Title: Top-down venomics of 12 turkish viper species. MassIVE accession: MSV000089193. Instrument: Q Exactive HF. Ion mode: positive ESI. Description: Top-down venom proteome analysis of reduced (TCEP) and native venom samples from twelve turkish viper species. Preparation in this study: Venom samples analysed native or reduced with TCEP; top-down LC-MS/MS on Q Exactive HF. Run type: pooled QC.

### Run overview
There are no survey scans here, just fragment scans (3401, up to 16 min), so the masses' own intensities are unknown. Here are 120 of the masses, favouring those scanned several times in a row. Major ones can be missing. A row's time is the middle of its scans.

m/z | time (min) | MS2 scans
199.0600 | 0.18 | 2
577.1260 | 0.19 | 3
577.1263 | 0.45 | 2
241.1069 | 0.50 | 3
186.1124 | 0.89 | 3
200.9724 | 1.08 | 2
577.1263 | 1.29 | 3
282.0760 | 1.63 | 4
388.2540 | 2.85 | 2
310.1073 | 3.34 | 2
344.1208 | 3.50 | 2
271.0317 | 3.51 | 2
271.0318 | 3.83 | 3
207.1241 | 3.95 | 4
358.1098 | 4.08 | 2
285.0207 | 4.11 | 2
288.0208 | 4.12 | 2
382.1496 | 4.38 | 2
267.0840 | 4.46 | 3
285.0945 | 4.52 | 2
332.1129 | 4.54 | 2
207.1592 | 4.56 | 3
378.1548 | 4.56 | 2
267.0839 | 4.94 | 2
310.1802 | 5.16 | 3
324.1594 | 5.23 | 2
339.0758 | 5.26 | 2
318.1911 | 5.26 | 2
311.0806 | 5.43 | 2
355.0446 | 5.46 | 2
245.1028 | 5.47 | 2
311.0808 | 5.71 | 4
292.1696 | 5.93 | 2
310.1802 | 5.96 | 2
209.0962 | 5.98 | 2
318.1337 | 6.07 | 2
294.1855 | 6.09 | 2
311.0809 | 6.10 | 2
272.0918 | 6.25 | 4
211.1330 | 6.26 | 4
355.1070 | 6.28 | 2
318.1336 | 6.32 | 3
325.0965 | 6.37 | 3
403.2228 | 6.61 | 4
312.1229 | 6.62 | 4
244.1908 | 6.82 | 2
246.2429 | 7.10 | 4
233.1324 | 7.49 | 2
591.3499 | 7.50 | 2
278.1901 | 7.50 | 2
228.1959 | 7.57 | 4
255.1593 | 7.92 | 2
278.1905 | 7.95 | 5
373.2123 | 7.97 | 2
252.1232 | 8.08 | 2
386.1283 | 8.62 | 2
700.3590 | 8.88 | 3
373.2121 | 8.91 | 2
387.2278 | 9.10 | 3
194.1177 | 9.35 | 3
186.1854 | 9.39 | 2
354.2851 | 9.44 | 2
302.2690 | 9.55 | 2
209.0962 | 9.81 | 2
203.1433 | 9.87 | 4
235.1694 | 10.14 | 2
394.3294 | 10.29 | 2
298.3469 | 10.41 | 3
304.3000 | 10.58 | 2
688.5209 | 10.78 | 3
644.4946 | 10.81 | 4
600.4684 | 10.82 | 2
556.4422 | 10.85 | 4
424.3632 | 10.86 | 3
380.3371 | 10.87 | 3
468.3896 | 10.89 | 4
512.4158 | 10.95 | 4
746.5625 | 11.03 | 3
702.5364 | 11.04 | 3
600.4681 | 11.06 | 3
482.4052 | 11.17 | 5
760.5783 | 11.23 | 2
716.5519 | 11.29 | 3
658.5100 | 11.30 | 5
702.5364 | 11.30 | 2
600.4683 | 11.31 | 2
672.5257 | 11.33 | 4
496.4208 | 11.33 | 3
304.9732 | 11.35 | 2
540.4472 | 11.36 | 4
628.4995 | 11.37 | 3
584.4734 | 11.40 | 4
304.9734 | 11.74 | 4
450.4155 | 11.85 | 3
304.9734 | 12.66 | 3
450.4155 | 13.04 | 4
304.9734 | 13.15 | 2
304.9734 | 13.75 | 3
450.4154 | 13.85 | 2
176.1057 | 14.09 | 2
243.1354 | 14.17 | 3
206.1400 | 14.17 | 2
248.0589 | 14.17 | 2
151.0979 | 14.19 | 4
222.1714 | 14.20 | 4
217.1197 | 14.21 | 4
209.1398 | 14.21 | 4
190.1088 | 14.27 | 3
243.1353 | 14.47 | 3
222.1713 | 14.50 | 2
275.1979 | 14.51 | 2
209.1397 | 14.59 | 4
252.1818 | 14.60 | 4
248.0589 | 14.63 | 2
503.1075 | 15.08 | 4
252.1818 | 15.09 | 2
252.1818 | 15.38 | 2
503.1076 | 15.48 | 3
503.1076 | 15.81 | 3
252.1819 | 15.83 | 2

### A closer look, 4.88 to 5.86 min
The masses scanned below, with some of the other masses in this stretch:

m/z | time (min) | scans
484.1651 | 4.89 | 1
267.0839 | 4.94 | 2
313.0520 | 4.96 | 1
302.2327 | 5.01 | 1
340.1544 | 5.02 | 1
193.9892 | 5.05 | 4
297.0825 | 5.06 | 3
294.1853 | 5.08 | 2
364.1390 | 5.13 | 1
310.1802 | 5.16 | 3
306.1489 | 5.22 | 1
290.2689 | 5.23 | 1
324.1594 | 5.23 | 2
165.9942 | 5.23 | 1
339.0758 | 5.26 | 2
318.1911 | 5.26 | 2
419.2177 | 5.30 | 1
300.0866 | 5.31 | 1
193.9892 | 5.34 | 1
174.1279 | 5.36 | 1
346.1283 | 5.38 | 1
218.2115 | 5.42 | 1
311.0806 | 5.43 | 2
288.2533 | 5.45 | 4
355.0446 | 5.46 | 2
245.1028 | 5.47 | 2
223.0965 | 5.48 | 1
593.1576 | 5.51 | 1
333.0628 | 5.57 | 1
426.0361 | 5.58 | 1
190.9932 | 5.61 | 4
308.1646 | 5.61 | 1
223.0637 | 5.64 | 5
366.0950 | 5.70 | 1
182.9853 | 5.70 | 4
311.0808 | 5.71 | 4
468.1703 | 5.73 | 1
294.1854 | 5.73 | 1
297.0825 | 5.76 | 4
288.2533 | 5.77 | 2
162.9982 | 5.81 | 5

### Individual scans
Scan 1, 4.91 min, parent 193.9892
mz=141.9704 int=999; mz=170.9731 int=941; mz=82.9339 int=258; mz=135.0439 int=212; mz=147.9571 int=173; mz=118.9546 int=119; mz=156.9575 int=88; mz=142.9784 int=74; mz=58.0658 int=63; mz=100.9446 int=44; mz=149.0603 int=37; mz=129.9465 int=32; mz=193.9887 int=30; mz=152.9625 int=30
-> Reads as inorganic or metal-containing ion.

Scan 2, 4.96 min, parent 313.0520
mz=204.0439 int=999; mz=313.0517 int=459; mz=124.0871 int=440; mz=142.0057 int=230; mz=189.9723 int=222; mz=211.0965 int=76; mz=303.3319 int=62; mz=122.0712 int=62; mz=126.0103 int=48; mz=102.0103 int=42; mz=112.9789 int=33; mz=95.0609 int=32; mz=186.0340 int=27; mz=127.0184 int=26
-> The ion is C12H14ClN4O2S+.

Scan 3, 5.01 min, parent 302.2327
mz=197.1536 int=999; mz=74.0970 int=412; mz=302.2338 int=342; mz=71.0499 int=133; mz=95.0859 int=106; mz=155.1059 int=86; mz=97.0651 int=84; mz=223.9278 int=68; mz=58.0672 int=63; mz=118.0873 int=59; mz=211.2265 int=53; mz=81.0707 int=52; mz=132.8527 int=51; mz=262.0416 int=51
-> Best ion formula, uncertain: C16H32NO4+.
Peaks:
302.2338: C16H32NO4+ (precursor)
197.1536: C12H21O2+ (C4H11NO2 lost)
118.0873: C5H12NO2+ (C11H20O2 lost)
97.0651: C6H9O+
95.0859: C7H11+
81.0707: C6H9+
74.0970: C4H12N+
71.0499: C4H7O+

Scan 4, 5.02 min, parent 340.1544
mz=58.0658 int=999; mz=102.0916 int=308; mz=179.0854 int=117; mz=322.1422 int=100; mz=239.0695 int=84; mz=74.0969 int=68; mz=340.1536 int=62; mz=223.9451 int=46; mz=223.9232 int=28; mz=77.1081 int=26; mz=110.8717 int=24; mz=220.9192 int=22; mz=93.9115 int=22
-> C20H22NO4+; most likely C20H21NO4 as [M+H]+. No structure assigned.
Peaks:
340.1536: C20H22NO4+ (precursor)
179.0854: C14H11+ (C6H11NO4 lost)
102.0916: C5H12NO+
74.0969: C4H12N+
58.0658: C3H8N+
Structure candidates for C20H21NO4 [M+H]+, most likely first:
0.45 CN(C)CC(O)COc1ccc2c(=O)cc(-c3ccccc3)oc2c1
0.55 something else

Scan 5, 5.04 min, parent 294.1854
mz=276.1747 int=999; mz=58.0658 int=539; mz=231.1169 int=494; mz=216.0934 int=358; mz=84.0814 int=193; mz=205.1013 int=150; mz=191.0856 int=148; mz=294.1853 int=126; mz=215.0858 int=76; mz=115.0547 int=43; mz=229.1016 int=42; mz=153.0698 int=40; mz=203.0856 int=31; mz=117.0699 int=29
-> [M+H]+ of C20H23NO, probably E-10-Hydroxyamitriptyline, CN(C)CCC=C1c2ccccc2CC(O)c2ccccc21.
Peaks:
294.1853: C20H24NO+ (precursor)
276.1747: C20H22N+ (H2O lost)
231.1169: C18H15+
216.0934: C17H12+•
205.1013: C16H13+ (C4H11NO lost)
191.0856: C15H11+ (C5H13NO lost)
115.0547: C9H7+ (C11H17NO lost)
84.0814: C5H10N+
58.0658: C3H8N+ dimethyliminium
Structure candidates for C20H23NO [M+H]+, most likely first:
0.72 E-10-Hydroxyamitriptyline, CN(C)CCC=C1c2ccccc2CC(O)c2ccccc21
0.05 CN(C)CCCC1(O)c2ccccc2C=Cc2ccccc21
0.23 something else

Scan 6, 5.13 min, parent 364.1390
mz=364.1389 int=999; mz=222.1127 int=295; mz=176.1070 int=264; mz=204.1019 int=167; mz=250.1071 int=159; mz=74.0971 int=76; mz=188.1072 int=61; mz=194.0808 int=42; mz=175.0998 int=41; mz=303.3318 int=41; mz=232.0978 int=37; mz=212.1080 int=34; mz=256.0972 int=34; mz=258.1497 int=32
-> The ion is C18H22NO7+.
Peaks:
364.1389: C18H22NO7+ (precursor)
258.1497: C16H20NO2+ (C2H2O5 lost)
256.0972: C15H14NO3+ (C3H8O4 lost)
250.1071: C13H16NO4+ (C5H6O3 lost)
232.0978: C13H14NO3+ (C5H8O4 lost)
222.1127: C12H16NO3+ (C6H6O4 lost)
212.1080: C14H14NO+ (C4H8O6 lost)
204.1019: C12H14NO2+ (C6H8O5 lost)
194.0808: C10H12NO3+ (C8H10O4 lost)
188.1072: C12H14NO+ (C6H8O6 lost)
176.1070: C11H14NO+ (C7H8O6 lost)
175.0998: C11H13NO+•
74.0971: C4H12N+

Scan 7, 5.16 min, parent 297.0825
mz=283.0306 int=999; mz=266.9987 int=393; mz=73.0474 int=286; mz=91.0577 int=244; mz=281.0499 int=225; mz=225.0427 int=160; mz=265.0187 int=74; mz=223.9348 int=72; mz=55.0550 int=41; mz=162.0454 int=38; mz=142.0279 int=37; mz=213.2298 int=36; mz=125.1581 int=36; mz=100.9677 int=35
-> Likely iron adduct ion: FeC10H25O4S+.

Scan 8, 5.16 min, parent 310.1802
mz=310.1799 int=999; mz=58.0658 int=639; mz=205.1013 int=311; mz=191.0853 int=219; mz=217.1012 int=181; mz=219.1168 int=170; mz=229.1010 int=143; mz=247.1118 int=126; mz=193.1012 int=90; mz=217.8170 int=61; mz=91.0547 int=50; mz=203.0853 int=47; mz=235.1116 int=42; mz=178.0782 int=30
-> The ion is C20H24NO2+.
Peaks:
310.1799: C20H24NO2+ (precursor)
247.1118: C18H15O+
235.1116: C17H15O+ (C3H9NO lost)
229.1010: C18H13+
219.1168: C17H15+ (C3H9NO2 lost)
217.1012: C17H13+
205.1013: C16H13+ (C4H11NO2 lost)
193.1012: C15H13+ (C5H11NO2 lost)
191.0853: C15H11+ (C5H13NO2 lost)
91.0547: C7H7+
58.0658: C3H8N+

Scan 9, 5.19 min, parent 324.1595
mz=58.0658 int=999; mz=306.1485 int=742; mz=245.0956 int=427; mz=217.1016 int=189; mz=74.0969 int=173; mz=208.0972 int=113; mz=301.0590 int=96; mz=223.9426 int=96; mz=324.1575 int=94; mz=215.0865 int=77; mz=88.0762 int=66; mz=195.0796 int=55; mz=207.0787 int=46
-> C20H22NO3+; most likely C20H21NO3 as [M+H]+. No structure assigned.
Peaks:
324.1575: C20H22NO3+ (precursor)
306.1485: C20H20NO2+ (H2O lost)
245.0956: C18H13O+
217.1016: C17H13+ (C3H9NO3 lost)
215.0865: C17H11+
208.0972: C11H14NO3+ (C9H8 lost)
88.0762: C4H10NO+
74.0969: C4H12N+
58.0658: C3H8N+

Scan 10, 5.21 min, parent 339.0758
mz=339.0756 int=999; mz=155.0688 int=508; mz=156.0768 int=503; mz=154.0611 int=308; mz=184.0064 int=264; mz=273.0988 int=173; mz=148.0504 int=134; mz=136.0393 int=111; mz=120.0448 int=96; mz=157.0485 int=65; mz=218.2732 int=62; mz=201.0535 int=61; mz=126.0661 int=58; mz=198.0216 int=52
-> C13H15N4O5S+; most likely C13H14N4O5S as [M+H]+. No structure assigned. Class: Benzene and substituted derivatives.
Peaks:
339.0756: C13H15N4O5S+ (precursor)
273.0988: C13H13N4O3+ (H2O2S lost)
198.0216: C8H8NO3S+ (C5H7N3O2 lost)
184.0064: C7H6NO3S+ (C6H9N3O2 lost)
157.0485: C5H7N3O3+•
156.0768: C6H10N3O2+ (C7H5NO3S lost)
155.0688: C6H9N3O2+•
154.0611: C6H8N3O2+ (C7H7NO3S lost)
148.0504: C7H6N3O+ (C6H9NO4S lost)
136.0393: C7H6NO2+
126.0661: C5H8N3O+
120.0448: C7H6NO+
Structure candidates for C13H14N4O5S [M+H]+, most likely first:
0.49 COc1cc(NS(=O)(=O)c2ccc(NC=O)cc2)nc(OC)n1
0.06 COc1cc(OC)nc(NS(=O)(=O)c2ccc(NC=O)cc2)n1 (in silico)
0.45 something else

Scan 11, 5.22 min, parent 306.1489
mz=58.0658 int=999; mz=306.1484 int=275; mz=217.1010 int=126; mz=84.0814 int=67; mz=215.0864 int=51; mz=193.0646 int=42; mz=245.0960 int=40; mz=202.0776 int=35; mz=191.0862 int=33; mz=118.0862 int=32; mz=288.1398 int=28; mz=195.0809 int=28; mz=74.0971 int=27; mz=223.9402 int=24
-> Appears at about the same time as scan 9, and together they fit one molecule, C20H21NO3, as [M+H]+ there and [M+H-H2O]+ here. So this ion is probably C20H20NO2+.
Peaks:
306.1484: C20H20NO2+ (precursor)
245.0960: C18H13O+ (C2H7NO lost)
217.1010: C17H13+ (C3H7NO2 lost)
215.0864: C17H11+ (C3H9NO2 lost)
193.0646: C14H9O+ (C6H11NO lost)
84.0814: C5H10N+
58.0658: C3H8N+

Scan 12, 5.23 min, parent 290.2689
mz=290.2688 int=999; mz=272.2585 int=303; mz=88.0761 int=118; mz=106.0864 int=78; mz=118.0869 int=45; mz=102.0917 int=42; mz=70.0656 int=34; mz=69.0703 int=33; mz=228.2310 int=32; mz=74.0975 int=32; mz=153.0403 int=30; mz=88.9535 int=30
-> C16H36NO3+; most likely C16H35NO3 as [M+H]+. No structure assigned. Class: Organonitrogen compounds.
Peaks:
290.2688: C16H36NO3+ (precursor)
272.2585: C16H34NO2+ (H2O lost)
118.0869: C5H12NO2+ (C11H24O lost)
106.0864: C4H12NO2+ (C12H24O lost)
102.0917: C5H12NO+ (C11H24O2 lost)
88.0761: C4H10NO+
74.0975: C4H12N+
70.0656: C4H8N+
69.0703: C5H9+
Structure candidates for C16H35NO3 [M+H]+, most likely first:
0.14 1-[bis(2-hydroxyethyl)amino]dodecan-2-ol, CCCCCCCCCCC(O)CN(CCO)CCO
0.86 something else

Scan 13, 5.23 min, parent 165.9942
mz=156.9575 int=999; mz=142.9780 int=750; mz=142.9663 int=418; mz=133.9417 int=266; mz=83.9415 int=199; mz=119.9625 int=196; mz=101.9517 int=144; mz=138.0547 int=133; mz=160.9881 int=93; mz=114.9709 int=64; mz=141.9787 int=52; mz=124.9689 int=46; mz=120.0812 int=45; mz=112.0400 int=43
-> Reads as inorganic or metal-containing ion.

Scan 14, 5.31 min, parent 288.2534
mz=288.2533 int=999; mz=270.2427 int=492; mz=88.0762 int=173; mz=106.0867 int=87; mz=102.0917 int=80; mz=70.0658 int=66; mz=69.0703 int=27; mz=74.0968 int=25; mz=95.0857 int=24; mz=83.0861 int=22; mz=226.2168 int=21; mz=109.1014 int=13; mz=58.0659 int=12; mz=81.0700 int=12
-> The ion is C16H34NO3+.
Peaks:
288.2533: C16H34NO3+ (precursor)
270.2427: C16H32NO2+ (H2O lost)
226.2168: C14H28NO+ (C2H6O2 lost)
106.0867: C4H12NO2+ (C12H22O lost)
102.0917: C5H12NO+ (C11H22O2 lost)
95.0857: C7H11+
88.0762: C4H10NO+
83.0861: C6H11+
74.0968: C4H12N+
70.0658: C4H8N+
69.0703: C5H9+

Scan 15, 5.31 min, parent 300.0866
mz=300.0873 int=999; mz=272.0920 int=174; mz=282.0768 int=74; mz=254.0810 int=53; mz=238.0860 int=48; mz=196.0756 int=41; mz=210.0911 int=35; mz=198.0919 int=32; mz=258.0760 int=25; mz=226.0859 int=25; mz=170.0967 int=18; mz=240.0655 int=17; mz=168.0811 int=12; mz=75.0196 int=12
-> The ion is C16H14NO5+.
Peaks:
300.0873: C16H14NO5+ (precursor)
282.0768: C16H12NO4+ (H2O lost)
272.0920: C15H14NO4+ (CO lost)
258.0760: C14H12NO4+ (C2H2O lost)
254.0810: C15H12NO3+ (CH2O2 lost)
240.0655: C14H10NO3+ (C2H4O2 lost)
238.0860: C15H12NO2+ (CH2O3 lost)
226.0859: C14H12NO2+ (C2H2O3 lost)
210.0911: C14H12NO+ (C2H2O4 lost)
198.0919: C13H12NO+ (C3H2O4 lost)
196.0756: C13H10NO+ (C3H4O4 lost)
170.0967: C12H12N+ (C4H2O5 lost)
168.0811: C12H10N+ (C4H4O5 lost)

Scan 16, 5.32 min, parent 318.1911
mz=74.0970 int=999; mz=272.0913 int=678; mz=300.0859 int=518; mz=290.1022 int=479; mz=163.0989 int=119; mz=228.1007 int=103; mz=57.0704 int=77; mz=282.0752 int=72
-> Fragments with one fitting formula: 74.0970 C4H12N+, 57.0704 C4H9+.

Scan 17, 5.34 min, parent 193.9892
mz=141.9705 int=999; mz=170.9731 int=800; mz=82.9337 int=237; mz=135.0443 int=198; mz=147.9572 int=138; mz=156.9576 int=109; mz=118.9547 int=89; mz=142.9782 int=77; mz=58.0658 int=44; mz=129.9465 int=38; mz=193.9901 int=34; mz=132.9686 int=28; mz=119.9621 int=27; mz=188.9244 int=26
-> Reads as inorganic or metal-containing ion.

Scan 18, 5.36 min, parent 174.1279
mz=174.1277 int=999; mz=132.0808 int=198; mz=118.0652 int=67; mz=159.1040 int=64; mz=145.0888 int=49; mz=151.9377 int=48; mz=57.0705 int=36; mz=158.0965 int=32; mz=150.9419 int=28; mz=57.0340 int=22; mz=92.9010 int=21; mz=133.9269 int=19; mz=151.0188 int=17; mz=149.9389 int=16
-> [M+H]+ of C12H15N, probably 2,2,4-Trimethyl-1,2-dihydroquinoline, CC1=CC(C)(C)Nc2ccccc21.
Peaks:
174.1277: C12H16N+ (precursor)
159.1040: C11H13N+•
158.0965: C11H12N+ (CH4 lost)
145.0888: C10H11N+•
132.0808: C9H10N+ (C3H6 lost)
118.0652: C8H8N+ (C4H8 lost)
57.0705: C4H9+ (C8H7N lost)
Structure candidates for C12H15N [M+H]+, most likely first:
0.73 2,2,4-Trimethyl-1,2-dihydroquinoline, CC1=CC(C)(C)Nc2ccccc21
0.27 something else

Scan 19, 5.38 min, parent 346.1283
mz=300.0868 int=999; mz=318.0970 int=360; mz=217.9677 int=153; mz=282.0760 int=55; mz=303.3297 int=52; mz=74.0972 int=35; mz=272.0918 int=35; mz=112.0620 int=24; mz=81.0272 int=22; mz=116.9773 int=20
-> C18H20NO6+; most likely C18H19NO6 as [M+H]+. No structure assigned.
Peaks:
318.0970: C16H16NO6+ (C2H4 lost)
300.0868: C16H14NO5+ (C2H6O lost)
282.0760: C16H12NO4+

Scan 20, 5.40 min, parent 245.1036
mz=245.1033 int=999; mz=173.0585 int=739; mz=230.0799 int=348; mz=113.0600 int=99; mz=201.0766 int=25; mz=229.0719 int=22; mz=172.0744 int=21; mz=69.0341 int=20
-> The ion is C12H13N4O2+.
Peaks:
245.1033: C12H13N4O2+ (precursor)
230.0799: C11H10N4O2+•
173.0585: C9H7N3O+•
113.0600: C6H9O2+ (C6H4N4 lost)

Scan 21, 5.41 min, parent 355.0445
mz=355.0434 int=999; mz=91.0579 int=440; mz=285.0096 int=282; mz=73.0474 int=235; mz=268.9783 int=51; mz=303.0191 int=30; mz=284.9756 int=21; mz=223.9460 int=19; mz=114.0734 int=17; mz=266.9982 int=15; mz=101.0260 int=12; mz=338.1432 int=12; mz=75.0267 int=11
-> Reads as siloxane background ion.

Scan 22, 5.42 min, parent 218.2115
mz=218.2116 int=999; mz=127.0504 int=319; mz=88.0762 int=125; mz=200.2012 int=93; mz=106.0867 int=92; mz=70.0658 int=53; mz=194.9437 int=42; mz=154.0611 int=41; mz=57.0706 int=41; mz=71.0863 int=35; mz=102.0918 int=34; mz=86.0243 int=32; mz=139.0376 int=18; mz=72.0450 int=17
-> C12H28NO2+; most likely C12H27NO2 as [M+H]+. No structure assigned.
Peaks:
218.2116: C12H28NO2+ (precursor)
200.2012: C12H26NO+ (H2O lost)
106.0867: C4H12NO2+ (C8H16 lost)
102.0918: C5H12NO+ (C7H16O lost)
88.0762: C4H10NO+ (C8H18O lost)
72.0450: C3H6NO+
71.0863: C5H11+ (C7H17NO2 lost)
70.0658: C4H8N+
57.0706: C4H9+ (C8H19NO2 lost)
Structure candidates, most likely first:
0.34 2-[2-hydroxyethyl(octyl)amino]ethanol, CCCCCCCCN(CCO)CCO as [M+H]+
0.30 Dodecanoic acid, CCCCCCCCCCCC(=O)O as [M+NH4]+
0.36 something else

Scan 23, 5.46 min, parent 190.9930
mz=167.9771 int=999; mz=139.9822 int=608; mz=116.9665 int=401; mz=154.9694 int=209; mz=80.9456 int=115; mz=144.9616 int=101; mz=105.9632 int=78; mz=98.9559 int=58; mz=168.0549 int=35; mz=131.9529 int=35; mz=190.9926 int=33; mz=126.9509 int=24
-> Reads as inorganic or metal-containing ion.

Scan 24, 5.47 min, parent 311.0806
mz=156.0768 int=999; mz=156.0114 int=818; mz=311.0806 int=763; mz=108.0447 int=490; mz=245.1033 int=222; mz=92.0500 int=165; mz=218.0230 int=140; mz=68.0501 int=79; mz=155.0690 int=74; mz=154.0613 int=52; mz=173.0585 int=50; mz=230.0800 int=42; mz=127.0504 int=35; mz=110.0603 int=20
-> Sulfadimethoxine, C12H14N4O4S, [M+H]+, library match (level 2). SMILES c1(OC)nc(NS(=O)(=O)c2ccc(N)cc2)cc(OC)n1 The isomer Sulfadoxine (COc1ncnc(NS(=O)(=O)c2ccc(N)cc2)c1OC) fits about as well.
Peaks:
311.0806: C12H15N4O4S+ (precursor)
245.1033: C12H13N4O2+ (H2O2S lost)
218.0230: C6H8N3O4S+ (C6H7N lost)
156.0768: C6H10N3O2+ (C6H5NO2S lost)
156.0114: C6H6NO2S+ (C6H9N3O2 lost)
154.0613: C6H8N3O2+ (C6H7NO2S lost)
127.0504: C5H7N2O2+ (C7H8N2O2S lost)
110.0603: C6H8NO+
108.0447: C6H6NO+
92.0500: C6H6N+
68.0501: C4H6N+

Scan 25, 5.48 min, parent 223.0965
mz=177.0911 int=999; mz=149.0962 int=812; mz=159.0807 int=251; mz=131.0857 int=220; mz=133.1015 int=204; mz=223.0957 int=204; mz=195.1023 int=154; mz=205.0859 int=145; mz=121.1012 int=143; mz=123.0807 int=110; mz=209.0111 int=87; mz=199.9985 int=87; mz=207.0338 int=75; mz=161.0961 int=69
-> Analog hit: Cantharidin | CC12C(=O)OC(=O)C1(C)C1CCC2O1 | [M+H]+ | delta +26.0157 | +C2H2. That gives C12H14O4 ([M+H]+). Treat the relationship as a lead only.
Peaks:
223.0957: C12H15O4+ (precursor)
205.0859: C12H13O3+ (H2O lost)
195.1023: C11H15O3+ (CO lost)
177.0911: C11H13O2+ (CH2O2 lost)
159.0807: C11H11O+ (CH2O2 + H2O lost)
149.0962: C10H13O+ (C2H2O3 lost)
133.1015: C10H13+ (C2H2O4 lost)
131.0857: C10H11+ (C2H4O4 lost)
123.0807: C8H11O+ (C4H4O3 lost)
121.1012: C9H13+ (C3H2O4 lost)

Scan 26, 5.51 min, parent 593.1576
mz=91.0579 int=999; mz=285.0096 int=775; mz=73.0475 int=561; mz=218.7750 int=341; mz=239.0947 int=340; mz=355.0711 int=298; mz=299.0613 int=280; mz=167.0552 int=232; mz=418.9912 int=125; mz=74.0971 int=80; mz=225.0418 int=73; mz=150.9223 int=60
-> Reads as siloxane background ion.

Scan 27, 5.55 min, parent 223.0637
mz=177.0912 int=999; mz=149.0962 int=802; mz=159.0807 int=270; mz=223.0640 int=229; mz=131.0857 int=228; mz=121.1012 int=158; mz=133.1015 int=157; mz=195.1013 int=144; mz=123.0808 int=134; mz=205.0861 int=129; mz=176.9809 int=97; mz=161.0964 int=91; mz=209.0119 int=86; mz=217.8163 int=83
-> Fragments with one fitting formula: 131.0857 C10H11+.

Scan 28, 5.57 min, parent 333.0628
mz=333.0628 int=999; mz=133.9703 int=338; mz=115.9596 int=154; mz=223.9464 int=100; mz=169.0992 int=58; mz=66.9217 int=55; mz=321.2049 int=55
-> Tentatively Sulfadoxine, COc1ncnc(NS(=O)(=O)c2ccc(N)cc2)c1OC (C12H14N4O4S, [M+Na]+).
Structure candidates for C12H14N4O4S [M+Na]+, most likely first:
0.53 Sulfadoxine, COc1ncnc(NS(=O)(=O)c2ccc(N)cc2)c1OC
0.47 something else

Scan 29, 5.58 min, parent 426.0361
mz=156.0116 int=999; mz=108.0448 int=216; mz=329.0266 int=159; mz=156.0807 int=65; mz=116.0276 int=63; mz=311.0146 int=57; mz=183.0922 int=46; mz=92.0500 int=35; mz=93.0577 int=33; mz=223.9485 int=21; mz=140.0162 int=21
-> C15H16N5O4S3+; most likely C15H15N5O4S3 as [M+H]+. No structure assigned.
Peaks:
329.0266: C10H11N5O4S2+•
156.0807: C11H10N+
156.0116: C6H6NO2S+
116.0276: C3H6N3S+
108.0448: C6H6NO+
Structure candidates for C15H15N5O4S3 [M+H]+, most likely first:
0.22 Cc1nnc(NS(=O)(=O)c2ccc(NS(=O)(=O)c3ccc(N)cc3)cc2)s1 (in silico)
0.78 something else

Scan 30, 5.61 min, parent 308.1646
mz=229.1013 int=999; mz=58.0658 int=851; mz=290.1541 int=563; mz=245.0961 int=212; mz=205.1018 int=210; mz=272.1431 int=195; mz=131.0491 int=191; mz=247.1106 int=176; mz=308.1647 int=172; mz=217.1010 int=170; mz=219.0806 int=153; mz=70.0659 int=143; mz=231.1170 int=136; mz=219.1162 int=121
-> C20H22NO2+; most likely C20H21NO2 as [M+H]+. No structure assigned.
Peaks:
308.1647: C20H22NO2+ (precursor)
290.1541: C20H20NO+ (H2O lost)
272.1431: C20H18N+ (2 H2O lost)
245.0961: C18H13O+
231.1170: C18H15+ (C2H7NO2 lost)
229.1013: C18H13+
219.0806: C16H11O+ (C4H11NO lost)
217.1010: C17H13+ (C3H9NO2 lost)
205.1018: C16H13+ (C4H9NO2 lost)
131.0491: C9H7O+ (C11H15NO lost)
70.0659: C4H8N+
58.0658: C3H8N+

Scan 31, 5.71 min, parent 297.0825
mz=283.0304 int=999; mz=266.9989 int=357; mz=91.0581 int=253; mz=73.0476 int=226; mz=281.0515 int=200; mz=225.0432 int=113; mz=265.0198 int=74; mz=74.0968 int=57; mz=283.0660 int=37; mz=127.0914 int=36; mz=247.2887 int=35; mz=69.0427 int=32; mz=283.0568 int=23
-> Likely iron adduct ion: FeC10H25O4S+.

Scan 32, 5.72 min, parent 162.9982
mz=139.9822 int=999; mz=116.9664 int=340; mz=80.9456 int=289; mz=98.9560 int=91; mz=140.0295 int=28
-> Reads as inorganic or metal-containing ion.

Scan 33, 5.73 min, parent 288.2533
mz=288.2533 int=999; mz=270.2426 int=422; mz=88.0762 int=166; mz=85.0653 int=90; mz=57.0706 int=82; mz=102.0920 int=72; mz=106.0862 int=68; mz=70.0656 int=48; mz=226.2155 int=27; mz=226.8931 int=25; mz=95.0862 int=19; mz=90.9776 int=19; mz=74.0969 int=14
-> The ion is C16H34NO3+.
Peaks:
288.2533: C16H34NO3+ (precursor)
270.2426: C16H32NO2+ (H2O lost)
106.0862: C4H12NO2+ (C12H22O lost)
102.0920: C5H12NO+ (C11H22O2 lost)
95.0862: C7H11+
88.0762: C4H10NO+
85.0653: C5H9O+
70.0656: C4H8N+
57.0706: C4H9+

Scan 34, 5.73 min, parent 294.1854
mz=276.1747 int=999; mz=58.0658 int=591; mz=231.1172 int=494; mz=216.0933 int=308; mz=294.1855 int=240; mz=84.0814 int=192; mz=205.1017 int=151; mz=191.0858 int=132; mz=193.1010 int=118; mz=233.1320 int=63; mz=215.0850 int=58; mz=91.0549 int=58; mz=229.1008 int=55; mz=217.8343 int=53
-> [M+H]+ of C20H23NO, probably E-10-Hydroxyamitriptyline, CN(C)CCC=C1c2ccccc2CC(O)c2ccccc21. Class: Dibenzocycloheptenes.
Peaks:
294.1855: C20H24NO+ (precursor)
276.1747: C20H22N+ (H2O lost)
233.1320: C18H17+ (C2H7NO lost)
231.1172: C18H15+
216.0933: C17H12+•
205.1017: C16H13+ (C4H11NO lost)
193.1010: C15H13+ (C5H11NO lost)
191.0858: C15H11+ (C5H13NO lost)
91.0549: C7H7+ benzyl/tropylium
84.0814: C5H10N+
58.0658: C3H8N+ dimethyliminium
Structure candidates for C20H23NO [M+H]+, most likely first:
0.73 E-10-Hydroxyamitriptyline, CN(C)CCC=C1c2ccccc2CC(O)c2ccccc21
0.04 CN(C)CCCC1(O)C=c2ccccc2=Cc2ccccc21
0.04 CN(C)CCCC1(O)c2ccccc2C=Cc2ccccc21
0.19 something else

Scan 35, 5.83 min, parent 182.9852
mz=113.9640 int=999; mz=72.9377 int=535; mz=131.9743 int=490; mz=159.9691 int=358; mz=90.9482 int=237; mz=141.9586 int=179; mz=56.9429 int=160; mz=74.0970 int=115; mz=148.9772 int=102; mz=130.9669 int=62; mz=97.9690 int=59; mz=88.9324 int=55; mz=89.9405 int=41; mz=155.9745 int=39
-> Reads as inorganic or metal-containing ion.

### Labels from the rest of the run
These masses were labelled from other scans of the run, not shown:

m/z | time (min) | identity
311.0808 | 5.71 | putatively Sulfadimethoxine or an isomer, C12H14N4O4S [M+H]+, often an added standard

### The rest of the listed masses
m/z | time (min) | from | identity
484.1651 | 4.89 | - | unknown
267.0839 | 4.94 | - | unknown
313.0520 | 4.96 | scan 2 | probably C12H14ClN4O2S+
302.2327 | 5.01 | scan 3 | tentatively C16H32NO4+
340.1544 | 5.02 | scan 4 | probably C20H21NO4 [M+H]+
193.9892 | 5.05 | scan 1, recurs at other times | probably an inorganic or metal-containing ion (perhaps background, or a peak's tail)
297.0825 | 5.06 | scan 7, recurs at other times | probably an iron adduct ion (perhaps background, or a peak's tail)
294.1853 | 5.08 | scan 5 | likely E-10-Hydroxyamitriptyline, C20H23NO [M+H]+
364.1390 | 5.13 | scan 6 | C18H22NO7+
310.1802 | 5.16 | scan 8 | C20H24NO2+
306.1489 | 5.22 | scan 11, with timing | probably [M+H-H2O]+ of the molecule that gives 324.1594 (C20H21NO3)
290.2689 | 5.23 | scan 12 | probably C16H35NO3 [M+H]+
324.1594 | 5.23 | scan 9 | probably C20H21NO3 [M+H]+
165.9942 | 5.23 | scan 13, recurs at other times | probably an inorganic or metal-containing ion (perhaps background, or a peak's tail)
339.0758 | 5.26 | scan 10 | probably C13H14N4O5S [M+H]+
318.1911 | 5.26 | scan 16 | unknown
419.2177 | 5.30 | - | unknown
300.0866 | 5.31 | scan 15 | C16H14NO5+
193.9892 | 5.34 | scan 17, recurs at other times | probably an inorganic or metal-containing ion (perhaps background, or a peak's tail)
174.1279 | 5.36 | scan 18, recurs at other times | likely 2,2,4-Trimethyl-1,2-dihydroquinoline, C12H15N [M+H]+, usually a lab contaminant (perhaps background, or a peak's tail)
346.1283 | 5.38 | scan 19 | probably C18H19NO6 [M+H]+
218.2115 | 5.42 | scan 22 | probably C12H27NO2 [M+H]+
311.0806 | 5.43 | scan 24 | putatively Sulfadimethoxine or an isomer, C12H14N4O4S [M+H]+, often an added standard
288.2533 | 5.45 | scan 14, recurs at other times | C16H34NO3+ (perhaps background, or a peak's tail)
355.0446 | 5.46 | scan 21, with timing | probably [M+2Na-H]+ of the molecule that gives 311.0806 (putatively Sulfadimethoxine or an isomer), often an added standard
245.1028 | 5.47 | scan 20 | C12H13N4O2+
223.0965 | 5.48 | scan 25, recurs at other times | probably C12H14O4 [M+H]+ (perhaps background, or a peak's tail)
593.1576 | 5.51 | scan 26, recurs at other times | probably a siloxane background ion (perhaps background, or a peak's tail)
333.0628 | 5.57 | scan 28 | tentatively Sulfadoxine, C12H14N4O4S [M+Na]+, often an added standard
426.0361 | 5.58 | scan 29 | probably C15H15N5O4S3 [M+H]+
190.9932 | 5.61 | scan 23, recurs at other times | probably an inorganic or metal-containing ion (perhaps background, or a peak's tail)
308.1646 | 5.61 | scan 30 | probably C20H21NO2 [M+H]+
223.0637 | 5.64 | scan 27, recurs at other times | unknown (perhaps background, or a peak's tail)
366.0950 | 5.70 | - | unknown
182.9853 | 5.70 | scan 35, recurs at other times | probably an inorganic or metal-containing ion (perhaps background, or a peak's tail)
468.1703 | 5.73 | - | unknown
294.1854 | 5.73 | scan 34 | likely E-10-Hydroxyamitriptyline, C20H23NO [M+H]+
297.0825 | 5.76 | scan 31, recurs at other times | probably an iron adduct ion (perhaps background, or a peak's tail)
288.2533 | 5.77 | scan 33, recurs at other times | C16H34NO3+ (perhaps background, or a peak's tail)
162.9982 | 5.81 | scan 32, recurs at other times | probably an inorganic or metal-containing ion (perhaps background, or a peak's tail)

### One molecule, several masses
- At 5.23 min, 2 masses probably come from one molecule, C20H21NO3: 324.1594 [M+H]+ and 306.1489 [M+H-H2O]+.
- At 5.43 min, 2 masses probably come from one molecule, putatively Sulfadimethoxine or an isomer (C12H14N4O4S), often an added standard: 311.0806 [M+H]+ and 355.0446 [M+2Na-H]+.